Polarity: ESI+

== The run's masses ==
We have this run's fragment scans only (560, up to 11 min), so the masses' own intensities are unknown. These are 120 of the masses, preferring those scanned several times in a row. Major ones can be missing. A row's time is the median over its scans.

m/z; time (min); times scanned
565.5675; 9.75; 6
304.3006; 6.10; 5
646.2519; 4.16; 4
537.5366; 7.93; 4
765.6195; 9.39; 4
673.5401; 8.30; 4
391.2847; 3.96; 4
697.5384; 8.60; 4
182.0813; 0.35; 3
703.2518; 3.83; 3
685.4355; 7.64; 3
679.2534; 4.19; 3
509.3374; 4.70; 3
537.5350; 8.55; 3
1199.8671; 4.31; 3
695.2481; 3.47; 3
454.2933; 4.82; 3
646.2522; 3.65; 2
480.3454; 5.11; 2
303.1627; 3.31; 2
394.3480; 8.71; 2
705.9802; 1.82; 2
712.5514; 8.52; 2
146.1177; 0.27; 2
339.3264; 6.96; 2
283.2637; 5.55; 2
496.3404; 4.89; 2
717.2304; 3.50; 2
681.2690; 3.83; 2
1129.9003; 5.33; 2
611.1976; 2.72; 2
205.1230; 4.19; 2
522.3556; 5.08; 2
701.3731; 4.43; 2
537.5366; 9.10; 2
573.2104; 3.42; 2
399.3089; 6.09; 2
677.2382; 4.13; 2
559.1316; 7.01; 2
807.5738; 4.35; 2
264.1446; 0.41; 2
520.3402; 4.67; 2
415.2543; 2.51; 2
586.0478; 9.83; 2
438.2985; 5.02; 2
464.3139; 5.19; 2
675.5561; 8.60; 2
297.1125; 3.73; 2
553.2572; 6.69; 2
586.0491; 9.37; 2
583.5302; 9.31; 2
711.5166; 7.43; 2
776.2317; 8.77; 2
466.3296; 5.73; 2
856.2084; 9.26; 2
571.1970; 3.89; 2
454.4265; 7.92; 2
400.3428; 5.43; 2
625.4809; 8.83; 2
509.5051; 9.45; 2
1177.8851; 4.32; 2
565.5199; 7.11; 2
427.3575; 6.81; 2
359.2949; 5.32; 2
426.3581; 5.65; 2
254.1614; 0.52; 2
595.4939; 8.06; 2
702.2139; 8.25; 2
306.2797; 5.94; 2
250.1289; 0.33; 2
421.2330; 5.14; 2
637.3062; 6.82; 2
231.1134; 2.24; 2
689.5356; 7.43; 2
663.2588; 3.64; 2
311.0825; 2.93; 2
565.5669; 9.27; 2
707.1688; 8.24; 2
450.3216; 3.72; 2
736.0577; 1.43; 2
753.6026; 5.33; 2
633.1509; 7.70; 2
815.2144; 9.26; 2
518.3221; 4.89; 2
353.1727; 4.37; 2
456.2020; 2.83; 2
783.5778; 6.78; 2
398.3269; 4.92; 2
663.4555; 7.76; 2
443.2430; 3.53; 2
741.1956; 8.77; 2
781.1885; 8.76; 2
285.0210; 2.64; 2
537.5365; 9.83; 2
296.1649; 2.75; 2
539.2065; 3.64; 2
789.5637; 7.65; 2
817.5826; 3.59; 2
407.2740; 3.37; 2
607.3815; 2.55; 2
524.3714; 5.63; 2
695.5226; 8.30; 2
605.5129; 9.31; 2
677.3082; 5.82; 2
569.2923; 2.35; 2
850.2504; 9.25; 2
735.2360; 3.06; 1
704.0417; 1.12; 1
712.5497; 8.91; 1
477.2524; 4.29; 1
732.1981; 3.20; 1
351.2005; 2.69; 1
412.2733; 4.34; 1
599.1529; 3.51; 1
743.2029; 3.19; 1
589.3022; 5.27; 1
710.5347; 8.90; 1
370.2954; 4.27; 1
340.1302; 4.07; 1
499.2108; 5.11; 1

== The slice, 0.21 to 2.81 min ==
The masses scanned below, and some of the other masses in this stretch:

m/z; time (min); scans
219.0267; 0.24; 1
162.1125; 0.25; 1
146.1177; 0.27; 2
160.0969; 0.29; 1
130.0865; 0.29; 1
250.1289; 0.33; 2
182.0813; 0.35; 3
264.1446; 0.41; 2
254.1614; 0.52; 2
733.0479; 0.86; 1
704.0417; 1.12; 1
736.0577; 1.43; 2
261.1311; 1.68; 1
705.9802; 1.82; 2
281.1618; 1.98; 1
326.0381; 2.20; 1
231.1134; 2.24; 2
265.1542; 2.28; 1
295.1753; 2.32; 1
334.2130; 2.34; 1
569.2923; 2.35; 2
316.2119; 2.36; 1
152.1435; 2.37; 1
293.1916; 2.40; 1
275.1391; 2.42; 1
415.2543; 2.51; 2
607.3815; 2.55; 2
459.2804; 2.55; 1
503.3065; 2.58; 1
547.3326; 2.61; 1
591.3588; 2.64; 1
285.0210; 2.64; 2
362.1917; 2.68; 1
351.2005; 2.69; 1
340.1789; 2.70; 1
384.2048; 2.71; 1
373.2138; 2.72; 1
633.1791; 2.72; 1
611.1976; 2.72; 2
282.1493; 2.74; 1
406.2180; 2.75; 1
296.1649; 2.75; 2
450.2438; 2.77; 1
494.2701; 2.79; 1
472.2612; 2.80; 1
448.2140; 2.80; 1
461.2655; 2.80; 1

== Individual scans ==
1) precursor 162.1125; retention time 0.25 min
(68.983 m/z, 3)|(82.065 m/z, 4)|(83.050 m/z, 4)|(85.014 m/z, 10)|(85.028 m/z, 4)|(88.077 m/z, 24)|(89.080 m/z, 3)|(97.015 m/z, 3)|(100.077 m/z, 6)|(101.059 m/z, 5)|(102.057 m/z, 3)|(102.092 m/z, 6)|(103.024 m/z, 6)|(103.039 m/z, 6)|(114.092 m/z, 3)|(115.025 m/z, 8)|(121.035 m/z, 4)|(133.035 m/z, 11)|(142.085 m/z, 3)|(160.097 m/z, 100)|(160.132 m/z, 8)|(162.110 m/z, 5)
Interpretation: Ion formula C7H16NO3+; adduct and structure open.

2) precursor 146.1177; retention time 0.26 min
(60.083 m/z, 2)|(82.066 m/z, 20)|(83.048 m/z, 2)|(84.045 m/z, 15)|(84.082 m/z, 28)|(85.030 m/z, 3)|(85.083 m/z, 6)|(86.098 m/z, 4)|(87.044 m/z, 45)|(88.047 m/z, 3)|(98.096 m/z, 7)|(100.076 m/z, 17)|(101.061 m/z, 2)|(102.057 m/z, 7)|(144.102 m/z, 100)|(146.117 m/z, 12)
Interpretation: Ion formula C7H16NO2+; adduct and structure open. This scan alone may not settle the call.
Peaks:
146.117 precursor
100.076 C5H10NO+ loss of C2H6O
87.044 C4H7O2+ loss of C3H9N
84.082 C5H10N+ loss of C2H6O2
84.045 C4H6NO+
82.066 C5H8N+

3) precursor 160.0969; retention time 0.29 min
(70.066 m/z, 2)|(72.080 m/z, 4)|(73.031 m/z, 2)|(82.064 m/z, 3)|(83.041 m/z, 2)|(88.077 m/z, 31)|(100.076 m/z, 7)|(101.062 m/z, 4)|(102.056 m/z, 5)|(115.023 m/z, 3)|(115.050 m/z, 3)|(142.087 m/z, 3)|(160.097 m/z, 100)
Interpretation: Ion formula C7H14NO3+; adduct and structure open.
Peaks:
160.097 precursor
142.087 C7H12NO2+ loss of H2O
100.076 C5H10NO+ loss of C2H4O2
88.077 C4H10NO+ loss of C3H4O2
82.064 C5H8N+ loss of C2H6O3
72.080 C4H10N+ loss of C3H4O3
70.066 C4H8N+ loss of C3H6O3

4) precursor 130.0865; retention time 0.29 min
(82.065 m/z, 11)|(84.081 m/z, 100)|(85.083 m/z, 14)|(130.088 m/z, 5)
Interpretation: C6H12NO2+; most likely C6H11NO2 as [M+H]+. No structure assigned.
Peaks:
130.088 precursor
84.081 C5H10N+ loss of CH2O2
82.065 C5H8N+ loss of CH4O2

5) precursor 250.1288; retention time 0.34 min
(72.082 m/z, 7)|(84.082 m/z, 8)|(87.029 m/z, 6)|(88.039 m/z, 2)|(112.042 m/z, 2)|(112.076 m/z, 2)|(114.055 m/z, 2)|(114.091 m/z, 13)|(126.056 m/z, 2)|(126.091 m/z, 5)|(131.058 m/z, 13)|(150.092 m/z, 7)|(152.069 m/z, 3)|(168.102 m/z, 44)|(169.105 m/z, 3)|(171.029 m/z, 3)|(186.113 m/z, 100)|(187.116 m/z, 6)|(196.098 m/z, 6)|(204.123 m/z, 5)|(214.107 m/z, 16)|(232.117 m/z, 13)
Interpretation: C10H20NO6+; most likely C10H19NO6 as [M+H]+. No structure assigned.
Possible structures for C10H19NO6 [M+H]+ (probability):
CC(C)C(NCC(=O)C(O)C(O)CO)C(=O)O, p=30%
O=C(O)CCCCNCC1(O)OCC(O)C1O, p=8%
something else, p=62%
Peaks:
232.117 C10H18NO5+ loss of H2O
214.107 C10H16NO4+ loss of 2 H2O
204.123 C9H18NO4+ loss of CH2O2
196.098 C10H14NO3+ loss of 3 H2O
186.113 C9H16NO3+ loss of CH2O2 + H2O
168.102 C9H14NO2+
150.092 C9H12NO+
126.091 C7H12NO+
114.091 C6H12NO+
84.082 C5H10N+

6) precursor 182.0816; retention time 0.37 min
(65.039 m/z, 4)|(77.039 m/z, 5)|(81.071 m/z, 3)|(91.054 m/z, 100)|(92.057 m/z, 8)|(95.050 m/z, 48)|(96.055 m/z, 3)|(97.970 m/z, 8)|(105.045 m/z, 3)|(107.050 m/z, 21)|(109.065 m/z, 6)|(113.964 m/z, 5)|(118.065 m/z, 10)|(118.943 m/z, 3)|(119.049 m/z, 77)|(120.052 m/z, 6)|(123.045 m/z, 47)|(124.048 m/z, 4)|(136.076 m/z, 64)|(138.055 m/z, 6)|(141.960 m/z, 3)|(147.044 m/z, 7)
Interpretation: Neutral formula C9H11NO3 ([M+H]+); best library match Tyrosine, SMILES NC(Cc1ccc(O)cc1)C(=O)O.
Peaks:
147.044 C9H7O2+ loss of H2O + NH3
136.076 C8H10NO+ tyrosine immonium
123.045 C7H7O2+ loss of C2H5NO
119.049 C8H7O+ loss of CH5NO2
118.065 C8H8N+ loss of CH2O2 + H2O
109.065 C7H9O+ (*Cc1ccc(O)cc1)
107.050 C7H7O+ hydroxybenzyl
95.050 C6H7O+ (*c1ccc(O)cc1)
91.054 C7H7+ benzyl/tropylium
81.071 C6H9+
77.039 C6H5+ phenyl
65.039 C5H5+

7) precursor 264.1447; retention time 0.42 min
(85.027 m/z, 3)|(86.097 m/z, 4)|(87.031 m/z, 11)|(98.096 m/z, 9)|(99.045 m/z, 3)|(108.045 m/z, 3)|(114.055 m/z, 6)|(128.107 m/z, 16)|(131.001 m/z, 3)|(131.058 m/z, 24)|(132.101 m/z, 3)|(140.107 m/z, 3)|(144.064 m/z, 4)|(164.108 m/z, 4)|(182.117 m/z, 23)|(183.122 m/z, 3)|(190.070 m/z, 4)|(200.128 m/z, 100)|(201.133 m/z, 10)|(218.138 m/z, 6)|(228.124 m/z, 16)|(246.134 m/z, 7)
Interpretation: C11H22NO6+; most likely C11H21NO6 as [M+H]+. No structure assigned.
Possible structures for C11H21NO6 [M+H]+ (probability):
CC(C)CC(NCC(=O)C(O)C(O)CO)C(=O)O, p=19%
CC(C)CC(NCC1(O)OCC(O)C1O)C(=O)O (in silico), p=16%
something else, p=65%
Peaks:
246.134 C11H20NO5+ loss of H2O
228.124 C11H18NO4+ loss of 2 H2O
218.138 C10H20NO4+ loss of CH2O2
200.128 C10H18NO3+ loss of CH2O2 + H2O
182.117 C10H16NO2+
164.108 C10H14NO+
128.107 C7H14NO+
114.055 C5H8NO2+
98.096 C6H12N+
86.097 C5H12N+

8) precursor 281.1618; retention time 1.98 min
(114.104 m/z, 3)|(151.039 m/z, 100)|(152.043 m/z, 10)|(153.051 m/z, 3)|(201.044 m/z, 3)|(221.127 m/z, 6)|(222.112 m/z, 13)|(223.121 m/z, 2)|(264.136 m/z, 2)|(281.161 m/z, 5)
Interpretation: C13H21N4O3+; most likely C13H20N4O3 as [M+H]+. No structure assigned.
Possible structures for C13H20N4O3 [M+H]+ (probability):
COc1cc(C(=O)NCCCCNC(=N)N)ccc1O (in silico), p=10%
something else, p=90%
Peaks:
281.161 precursor
222.112 C10H14N4O2+•
151.039 C8H7O3+

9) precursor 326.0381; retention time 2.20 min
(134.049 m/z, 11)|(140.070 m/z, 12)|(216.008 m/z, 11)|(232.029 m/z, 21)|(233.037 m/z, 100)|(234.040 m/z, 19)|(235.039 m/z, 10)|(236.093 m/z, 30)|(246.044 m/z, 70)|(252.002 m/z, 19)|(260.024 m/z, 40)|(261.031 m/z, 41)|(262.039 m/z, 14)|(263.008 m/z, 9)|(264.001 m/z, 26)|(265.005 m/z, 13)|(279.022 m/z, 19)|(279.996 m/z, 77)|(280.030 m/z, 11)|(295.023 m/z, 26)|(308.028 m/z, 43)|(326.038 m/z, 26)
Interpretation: [M+H]+ of C11H11N5O3S2, probably Urothion, CSc1c(C(O)CO)sc2nc3nc(N)[nH]c(=O)c3nc12.
Possible structures for C11H11N5O3S2 [M+H]+ (probability):
Urothion, CSc1c(C(O)CO)sc2nc3nc(N)[nH]c(=O)c3nc12, p=77%
something else, p=23%
Peaks:
326.038 precursor
308.028 C11H10N5O2S2+ loss of H2O
279.996 C9H6N5O2S2+ loss of C2H6O
264.001 C9H6N5OS2+ (*c1sc2nc3nc(N)[nH]c(=O)c3nc2c1SC)
262.039 C10H8N5O2S+ loss of CH4OS
261.031 C10H7N5O2S+•
260.024 C10H6N5O2S+
252.002 C8H6N5OS2+ loss of C3H6O2
246.044 C10H8N5OS+ loss of CH4O2S
233.037 C9H7N5OS+•
232.029 C9H6N5OS+ loss of C2H6O2S
140.070 C7H10NO2+

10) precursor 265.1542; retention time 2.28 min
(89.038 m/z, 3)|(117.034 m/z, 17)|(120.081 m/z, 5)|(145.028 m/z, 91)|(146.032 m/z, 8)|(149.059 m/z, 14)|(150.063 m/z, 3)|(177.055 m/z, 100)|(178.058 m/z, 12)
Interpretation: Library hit: Feruloylputrescine; C14H20N2O3; [M+H]+; COc1cc(C=CC(=O)NCCCCN)ccc1O.
Peaks:
177.055 C10H9O3+ feruloyl acylium
149.059 C9H9O2+ (*C=Cc1ccc(O)c(OC)c1)
145.028 C9H5O2+
117.034 C8H5O+
89.038 C7H5+

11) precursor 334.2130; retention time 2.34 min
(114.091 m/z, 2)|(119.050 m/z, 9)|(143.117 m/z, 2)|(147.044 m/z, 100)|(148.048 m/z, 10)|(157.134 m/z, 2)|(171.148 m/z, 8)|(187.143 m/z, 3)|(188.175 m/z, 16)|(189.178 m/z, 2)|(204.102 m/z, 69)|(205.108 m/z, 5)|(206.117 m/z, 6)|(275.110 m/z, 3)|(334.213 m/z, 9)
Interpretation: C18H28N3O3+; most likely C18H27N3O3 as [M+H]+. No structure assigned.
Possible structures for C18H27N3O3 [M+H]+ (probability):
CC(=O)NCCCCNCCCNC(=O)C=Cc1ccc(O)cc1 (in silico), p=16%
CC(=O)NCCCNCCCCNC(=O)C=Cc1ccc(O)cc1 (in silico), p=8%
something else, p=76%
Peaks:
334.213 precursor
206.117 C12H16NO2+
204.102 C12H14NO2+
147.044 C9H7O2+
119.050 C8H7O+

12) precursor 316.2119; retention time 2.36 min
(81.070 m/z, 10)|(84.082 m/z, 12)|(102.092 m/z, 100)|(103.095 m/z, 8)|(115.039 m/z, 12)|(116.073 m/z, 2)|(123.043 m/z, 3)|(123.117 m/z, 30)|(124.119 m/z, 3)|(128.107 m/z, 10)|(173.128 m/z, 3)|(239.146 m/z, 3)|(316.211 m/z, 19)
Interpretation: C16H30NO5+; most likely C16H29NO5 as [M+H]+. No structure assigned.
Possible structures for C16H29NO5 [M+H]+ (probability):
COC(=O)CCC(=O)OCCN1C(C)(C)CC(O)CC1(C)C, p=11%
CC1(C)CC(OC(=O)CCCC(=O)O)CC(C)(C)N1CCO (in silico), p=3%
COC(=O)CCC(=O)OC1CC(C)(C)N(CCO)C(C)(C)C1 (in silico), p=3%
something else, p=83%
Peaks:
316.211 precursor
128.107 C7H14NO+
123.117 C9H15+
115.039 C5H7O3+
102.092 C5H12NO+
84.082 C5H10N+
81.070 C6H9+

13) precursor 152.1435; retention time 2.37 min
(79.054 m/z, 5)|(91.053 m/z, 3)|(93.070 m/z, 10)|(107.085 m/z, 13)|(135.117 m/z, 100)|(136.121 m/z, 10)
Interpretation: Ion formula C10H18N+; adduct and structure open.
Peaks:
135.117 C10H15+ loss of NH3
107.085 C8H11+ loss of C2H7N
93.070 C7H9+ loss of C3H9N
79.054 C6H7+ loss of C4H11N

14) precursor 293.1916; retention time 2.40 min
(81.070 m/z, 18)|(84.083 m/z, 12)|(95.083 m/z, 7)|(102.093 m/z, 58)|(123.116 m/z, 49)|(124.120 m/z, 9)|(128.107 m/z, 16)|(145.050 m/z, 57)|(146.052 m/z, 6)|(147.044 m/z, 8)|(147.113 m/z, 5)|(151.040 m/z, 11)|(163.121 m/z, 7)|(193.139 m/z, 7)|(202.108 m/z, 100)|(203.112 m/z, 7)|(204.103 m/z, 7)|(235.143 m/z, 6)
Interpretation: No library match. Formula: undetermined. Small ions: 128.107 C7H14NO+, 123.116 C9H15+, 81.070 C6H9+.

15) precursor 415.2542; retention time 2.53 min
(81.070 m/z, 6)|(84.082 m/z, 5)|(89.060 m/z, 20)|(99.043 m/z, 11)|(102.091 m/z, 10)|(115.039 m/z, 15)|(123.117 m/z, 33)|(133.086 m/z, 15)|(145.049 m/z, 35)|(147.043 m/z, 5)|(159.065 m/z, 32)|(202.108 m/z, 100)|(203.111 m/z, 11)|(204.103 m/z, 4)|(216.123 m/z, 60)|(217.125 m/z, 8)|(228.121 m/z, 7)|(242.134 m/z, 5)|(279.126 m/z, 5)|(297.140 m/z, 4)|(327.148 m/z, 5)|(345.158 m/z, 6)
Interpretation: Ion formula probably C18H39O10+. Some main peaks are unassigned, so the spectrum may be mixed.

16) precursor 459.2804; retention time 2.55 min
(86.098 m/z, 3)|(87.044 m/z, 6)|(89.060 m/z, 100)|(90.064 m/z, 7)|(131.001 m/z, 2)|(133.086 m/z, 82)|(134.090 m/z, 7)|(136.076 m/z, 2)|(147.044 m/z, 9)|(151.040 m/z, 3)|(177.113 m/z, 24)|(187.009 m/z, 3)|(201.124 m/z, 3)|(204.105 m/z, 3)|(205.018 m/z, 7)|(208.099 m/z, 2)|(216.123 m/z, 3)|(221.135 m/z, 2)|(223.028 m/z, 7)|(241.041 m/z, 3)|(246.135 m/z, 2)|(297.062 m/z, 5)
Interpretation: [M+H]+ of C20H42O11, probably decaethylene glycol, OCCOCCOCCOCCOCCOCCOCCOCCOCCOCCO.
Possible structures for C20H42O11 [M+H]+ (probability):
decaethylene glycol, OCCOCCOCCOCCOCCOCCOCCOCCOCCOCCO, p=87%
something else, p=13%
Peaks:
177.113 C8H17O4+ (*CCOCCOCCOCCO)
147.044 C9H7O2+
133.086 C6H13O3+ (*CCOCCOCCO)
89.060 C4H9O2+ (*CCOCCO)
87.044 C4H7O2+

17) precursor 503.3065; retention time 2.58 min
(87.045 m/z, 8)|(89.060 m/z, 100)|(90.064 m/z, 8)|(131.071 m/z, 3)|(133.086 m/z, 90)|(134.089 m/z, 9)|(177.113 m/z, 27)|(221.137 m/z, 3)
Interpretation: [M+H]+, C22H46O12, OCCOCCOCCOCCOCCOCCOCCOCCOCCOCCOCCO, undecaethylene glycol [level 2].
Peaks:
177.113 C8H17O4+ (*CCOCCOCCOCCO)
133.086 C6H13O3+ (*CCOCCOCCO)
131.071 C6H11O3+
89.060 C4H9O2+ (*CCOCCO)
87.045 C4H7O2+

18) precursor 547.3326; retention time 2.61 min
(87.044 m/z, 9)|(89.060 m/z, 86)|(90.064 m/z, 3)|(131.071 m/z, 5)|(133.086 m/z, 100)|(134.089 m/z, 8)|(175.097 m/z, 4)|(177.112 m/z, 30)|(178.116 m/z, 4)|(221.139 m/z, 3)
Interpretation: [M+H]+ of C24H50O13, probably dodecaethylene glycol, OCCOCCOCCOCCOCCOCCOCCOCCOCCOCCOCCOCCO.
Possible structures for C24H50O13 [M+H]+ (probability):
dodecaethylene glycol, OCCOCCOCCOCCOCCOCCOCCOCCOCCOCCOCCOCCO, p=83%
something else, p=17%
Peaks:
177.112 C8H17O4+ (*CCOCCOCCOCCO)
175.097 C8H15O4+
133.086 C6H13O3+ (*CCOCCOCCO)
131.071 C6H11O3+
89.060 C4H9O2+ (*CCOCCO)
87.044 C4H7O2+

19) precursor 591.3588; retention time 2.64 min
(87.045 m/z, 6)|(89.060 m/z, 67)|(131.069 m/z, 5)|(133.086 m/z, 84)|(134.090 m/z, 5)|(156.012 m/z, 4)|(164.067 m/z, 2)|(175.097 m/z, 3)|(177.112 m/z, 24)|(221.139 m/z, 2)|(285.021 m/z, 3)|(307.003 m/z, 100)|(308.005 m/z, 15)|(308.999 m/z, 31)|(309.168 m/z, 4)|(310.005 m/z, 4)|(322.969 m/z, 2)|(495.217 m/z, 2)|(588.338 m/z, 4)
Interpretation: Tentatively HO-PEG13-OH, OCCOCCOCCOCCOCCOCCOCCOCCOCCOCCOCCOCCOCCO (C26H54O14, [M+H]+).
Possible structures for C26H54O14 [M+H]+ (probability):
HO-PEG13-OH, OCCOCCOCCOCCOCCOCCOCCOCCOCCOCCOCCOCCOCCO, p=68%
something else, p=32%
Peaks:
177.112 C8H17O4+
133.086 C6H13O3+
89.060 C4H9O2+
87.045 C4H7O2+

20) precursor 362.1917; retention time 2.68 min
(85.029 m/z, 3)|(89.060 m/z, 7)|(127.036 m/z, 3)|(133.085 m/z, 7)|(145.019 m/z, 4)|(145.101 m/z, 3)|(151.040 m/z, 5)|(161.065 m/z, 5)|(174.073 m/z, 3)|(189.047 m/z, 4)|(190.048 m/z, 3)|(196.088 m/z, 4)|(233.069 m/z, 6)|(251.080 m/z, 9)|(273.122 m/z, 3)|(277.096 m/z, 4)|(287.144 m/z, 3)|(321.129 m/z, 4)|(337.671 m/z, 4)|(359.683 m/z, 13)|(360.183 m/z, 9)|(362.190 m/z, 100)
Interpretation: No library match. Formula: undetermined. Small ions: 145.101 C11H13+, 89.060 C4H9O2+, 85.029 C4H5O2+. Possible markers: 89.060 (polyethylene glycol unit).

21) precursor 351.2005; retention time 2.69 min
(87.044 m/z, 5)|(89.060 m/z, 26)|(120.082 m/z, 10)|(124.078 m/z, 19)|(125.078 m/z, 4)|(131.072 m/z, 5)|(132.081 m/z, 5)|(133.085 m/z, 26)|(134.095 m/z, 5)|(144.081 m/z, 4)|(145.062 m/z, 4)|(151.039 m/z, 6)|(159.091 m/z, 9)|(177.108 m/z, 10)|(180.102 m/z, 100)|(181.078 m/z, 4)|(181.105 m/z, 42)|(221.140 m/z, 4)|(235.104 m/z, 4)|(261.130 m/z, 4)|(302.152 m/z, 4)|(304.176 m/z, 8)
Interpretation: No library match. Formula: undetermined. Small ions: 159.091 C10H11N2+, 89.060 C4H9O2+, 87.044 C4H7O2+. Possible markers: 89.060 (polyethylene glycol unit).

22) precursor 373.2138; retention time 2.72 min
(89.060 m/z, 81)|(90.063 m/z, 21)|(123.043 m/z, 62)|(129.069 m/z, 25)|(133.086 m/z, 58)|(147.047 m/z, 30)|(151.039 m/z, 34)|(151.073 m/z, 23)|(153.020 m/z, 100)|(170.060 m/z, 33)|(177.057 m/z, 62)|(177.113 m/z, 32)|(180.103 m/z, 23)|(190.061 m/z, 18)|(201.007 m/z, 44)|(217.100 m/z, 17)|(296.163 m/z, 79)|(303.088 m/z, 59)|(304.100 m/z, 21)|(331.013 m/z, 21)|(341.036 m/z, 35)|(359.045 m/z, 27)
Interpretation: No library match. Formula: undetermined. Small ions: 89.060 C4H9O2+. Possible markers: 89.060 (polyethylene glycol unit).

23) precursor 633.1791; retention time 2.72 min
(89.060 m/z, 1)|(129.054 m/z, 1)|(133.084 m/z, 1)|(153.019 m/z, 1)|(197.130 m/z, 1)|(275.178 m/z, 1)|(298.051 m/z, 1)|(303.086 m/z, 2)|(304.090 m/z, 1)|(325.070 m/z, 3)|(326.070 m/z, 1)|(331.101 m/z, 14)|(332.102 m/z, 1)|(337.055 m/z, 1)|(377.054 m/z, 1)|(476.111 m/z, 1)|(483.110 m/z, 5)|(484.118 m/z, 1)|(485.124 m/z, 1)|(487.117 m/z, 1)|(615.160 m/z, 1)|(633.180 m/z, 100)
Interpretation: [M+Na]+ of C28H34O15: Hesperidin, COc1ccc(C2CC(=O)c3c(O)cc(OC4OC(COC5OC(C)C(O)C(O)C5O)C(O)C(O)C4O)cc3O2)cc1O, or an isomer much like it.
Possible structures for C28H34O15 [M+Na]+ (probability):
Hesperidin, COc1ccc(C2CC(=O)c3c(O)cc(OC4OC(COC5OC(C)C(O)C(O)C5O)C(O)C(O)C4O)cc3O2)cc1O, p=22%
Clematin, COc1cc(C2CC(=O)c3c(O)cc(OC4OC(COC5OC(C)C(O)C(O)C5O)C(O)C(O)C4O)cc3O2)ccc1O, p=9%
Neohesperidin, COc1ccc(C2CC(=O)c3c(O)cc(OC4OC(CO)C(O)C(O)C4OC4OC(C)C(O)C(O)C4O)cc3O2)cc1O, p=5%
something else, p=64%
Peaks:
633.180 precursor
483.110 C19H24NaO13+
331.101 C12H20NaO9+
325.070 C18H13O6+
153.019 C7H5O4+
89.060 C4H9O2+

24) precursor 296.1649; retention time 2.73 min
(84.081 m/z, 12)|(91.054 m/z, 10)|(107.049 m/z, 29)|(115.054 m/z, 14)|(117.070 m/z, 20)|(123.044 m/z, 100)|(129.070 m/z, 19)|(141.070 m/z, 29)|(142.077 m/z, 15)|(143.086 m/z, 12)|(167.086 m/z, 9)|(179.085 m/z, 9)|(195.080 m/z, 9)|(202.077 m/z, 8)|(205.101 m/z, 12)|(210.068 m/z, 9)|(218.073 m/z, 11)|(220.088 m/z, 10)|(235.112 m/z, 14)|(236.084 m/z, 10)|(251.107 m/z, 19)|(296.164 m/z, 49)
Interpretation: Ion formula C19H22NO2+; adduct and structure open. Likely class: Benzoxepines.
Peaks:
296.164 precursor
251.107 C17H15O2+ loss of C2H7N
235.112 C17H15O+ loss of C2H7NO
220.088 C16H12O+•
218.073 C16H10O+•
205.101 C16H13+ loss of C3H9NO2
195.080 C14H11O+
179.085 C14H11+
167.086 C13H11+
143.086 C11H11+
142.077 C11H10+•
141.070 C11H9+
129.070 C10H9+
123.044 C7H7O2+
117.070 C9H9+
115.054 C9H7+
107.049 C7H7O+
91.054 C7H7+
84.081 C5H10N+

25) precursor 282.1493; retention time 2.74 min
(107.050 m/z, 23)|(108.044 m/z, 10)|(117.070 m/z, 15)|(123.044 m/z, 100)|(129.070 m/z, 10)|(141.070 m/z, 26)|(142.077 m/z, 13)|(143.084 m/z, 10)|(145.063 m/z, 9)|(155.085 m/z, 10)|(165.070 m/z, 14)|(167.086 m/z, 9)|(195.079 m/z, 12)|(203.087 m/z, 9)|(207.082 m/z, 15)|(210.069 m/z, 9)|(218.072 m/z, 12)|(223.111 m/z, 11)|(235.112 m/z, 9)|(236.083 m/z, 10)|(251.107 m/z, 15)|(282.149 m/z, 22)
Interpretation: Ion formula probably C18H20NO2+.
Peaks:
282.149 precursor
251.107 C17H15O2+ loss of CH5N
236.083 C16H12O2+•
235.112 C17H15O+ loss of CH5NO
218.072 C16H10O+•
203.087 C16H11+
167.086 C13H11+
165.070 C13H9+
142.077 C11H10+•
141.070 C11H9+
129.070 C10H9+
123.044 C7H7O2+
117.070 C9H9+
108.044 C6H6NO+
107.050 C7H7O+

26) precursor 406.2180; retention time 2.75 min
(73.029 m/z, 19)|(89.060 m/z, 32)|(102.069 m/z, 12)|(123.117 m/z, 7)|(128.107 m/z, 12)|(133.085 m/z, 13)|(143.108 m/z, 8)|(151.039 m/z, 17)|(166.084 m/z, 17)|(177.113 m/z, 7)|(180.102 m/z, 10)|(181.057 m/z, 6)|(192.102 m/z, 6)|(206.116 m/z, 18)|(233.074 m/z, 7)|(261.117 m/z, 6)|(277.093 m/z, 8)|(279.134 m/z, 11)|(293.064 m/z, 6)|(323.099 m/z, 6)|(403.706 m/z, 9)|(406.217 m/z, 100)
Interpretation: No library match. Formula: undetermined. Small ions: 128.107 C7H14NO+, 123.117 C9H15+, 89.060 C4H9O2+. Possible markers: 89.060 (polyethylene glycol unit).

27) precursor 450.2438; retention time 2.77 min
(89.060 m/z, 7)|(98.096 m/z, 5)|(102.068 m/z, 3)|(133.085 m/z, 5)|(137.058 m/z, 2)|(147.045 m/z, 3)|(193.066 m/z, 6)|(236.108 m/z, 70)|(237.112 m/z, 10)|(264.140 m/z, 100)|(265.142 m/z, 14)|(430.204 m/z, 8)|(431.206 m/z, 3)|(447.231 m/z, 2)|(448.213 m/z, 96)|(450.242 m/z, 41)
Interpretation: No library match. Formula: undetermined. Small ions: 98.096 C6H12N+, 89.060 C4H9O2+.

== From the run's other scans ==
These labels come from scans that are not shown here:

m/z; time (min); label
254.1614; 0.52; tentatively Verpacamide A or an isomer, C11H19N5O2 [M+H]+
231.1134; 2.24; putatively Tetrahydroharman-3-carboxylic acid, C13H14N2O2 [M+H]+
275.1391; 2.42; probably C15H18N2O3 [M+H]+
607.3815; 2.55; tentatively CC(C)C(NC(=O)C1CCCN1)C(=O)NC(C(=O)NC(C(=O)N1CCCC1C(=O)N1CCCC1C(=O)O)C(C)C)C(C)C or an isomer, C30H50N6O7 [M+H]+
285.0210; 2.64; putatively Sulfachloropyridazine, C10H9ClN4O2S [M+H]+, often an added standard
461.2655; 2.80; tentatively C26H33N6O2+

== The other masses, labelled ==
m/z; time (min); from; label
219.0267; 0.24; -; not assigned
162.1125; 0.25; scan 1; probably C7H16NO3+
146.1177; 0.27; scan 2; probably C7H16NO2+
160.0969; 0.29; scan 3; C7H14NO3+
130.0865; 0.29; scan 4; probably C6H11NO2 [M+H]+
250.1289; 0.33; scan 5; probably C10H19NO6 [M+H]+
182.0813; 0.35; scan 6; putatively Tyrosine, C9H11NO3 [M+H]+
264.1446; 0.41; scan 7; probably C11H21NO6 [M+H]+
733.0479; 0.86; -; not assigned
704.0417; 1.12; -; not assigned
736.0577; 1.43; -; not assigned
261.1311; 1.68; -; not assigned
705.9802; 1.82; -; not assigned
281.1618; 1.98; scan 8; probably C13H20N4O3 [M+H]+
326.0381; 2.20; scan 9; likely Urothion, C11H11N5O3S2 [M+H]+
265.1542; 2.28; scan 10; putatively Feruloylputrescine, C14H20N2O3 [M+H]+
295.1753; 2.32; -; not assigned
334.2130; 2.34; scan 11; probably C18H27N3O3 [M+H]+
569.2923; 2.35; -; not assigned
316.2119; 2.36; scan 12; probably C16H29NO5 [M+H]+
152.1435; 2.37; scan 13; C10H18N+
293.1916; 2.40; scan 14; not assigned
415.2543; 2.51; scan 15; tentatively C18H39O10+ (the spectrum may be mixed), in a PEG-type series, so probably a contaminant
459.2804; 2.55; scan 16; likely decaethylene glycol, C20H42O11 [M+H]+, usually a lab contaminant
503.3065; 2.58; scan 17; putatively undecaethylene glycol, C22H46O12 [M+H]+, usually a lab contaminant
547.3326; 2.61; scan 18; likely dodecaethylene glycol, C24H50O13 [M+H]+, usually a lab contaminant
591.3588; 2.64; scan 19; tentatively HO-PEG13-OH, C26H54O14 [M+H]+, usually a lab contaminant
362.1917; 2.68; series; probably an ethoxylated polymer, one of a series with steps of C2H4O
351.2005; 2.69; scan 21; not assigned
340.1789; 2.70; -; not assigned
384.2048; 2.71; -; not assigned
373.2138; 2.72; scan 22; not assigned
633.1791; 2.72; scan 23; Hesperidin or an isomer, C28H34O15 [M+Na]+
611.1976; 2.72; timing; probably [M+H]+ of the molecule that gives 633.1791 (Hesperidin or an isomer)
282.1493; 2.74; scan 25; tentatively C18H20NO2+
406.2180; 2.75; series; probably an ethoxylated polymer, one of a series with steps of C2H4O
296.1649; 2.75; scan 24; C19H22NO2+
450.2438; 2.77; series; probably an ethoxylated polymer, one of a series with steps of C2H4O
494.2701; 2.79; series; probably an ethoxylated polymer, one of a series with steps of C2H4O
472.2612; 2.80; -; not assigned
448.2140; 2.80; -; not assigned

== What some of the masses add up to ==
- At 2.72 min, 2 masses probably come from one molecule, Hesperidin or an isomer (C28H34O15): 633.1791 [M+Na]+ and 611.1976 [M+H]+.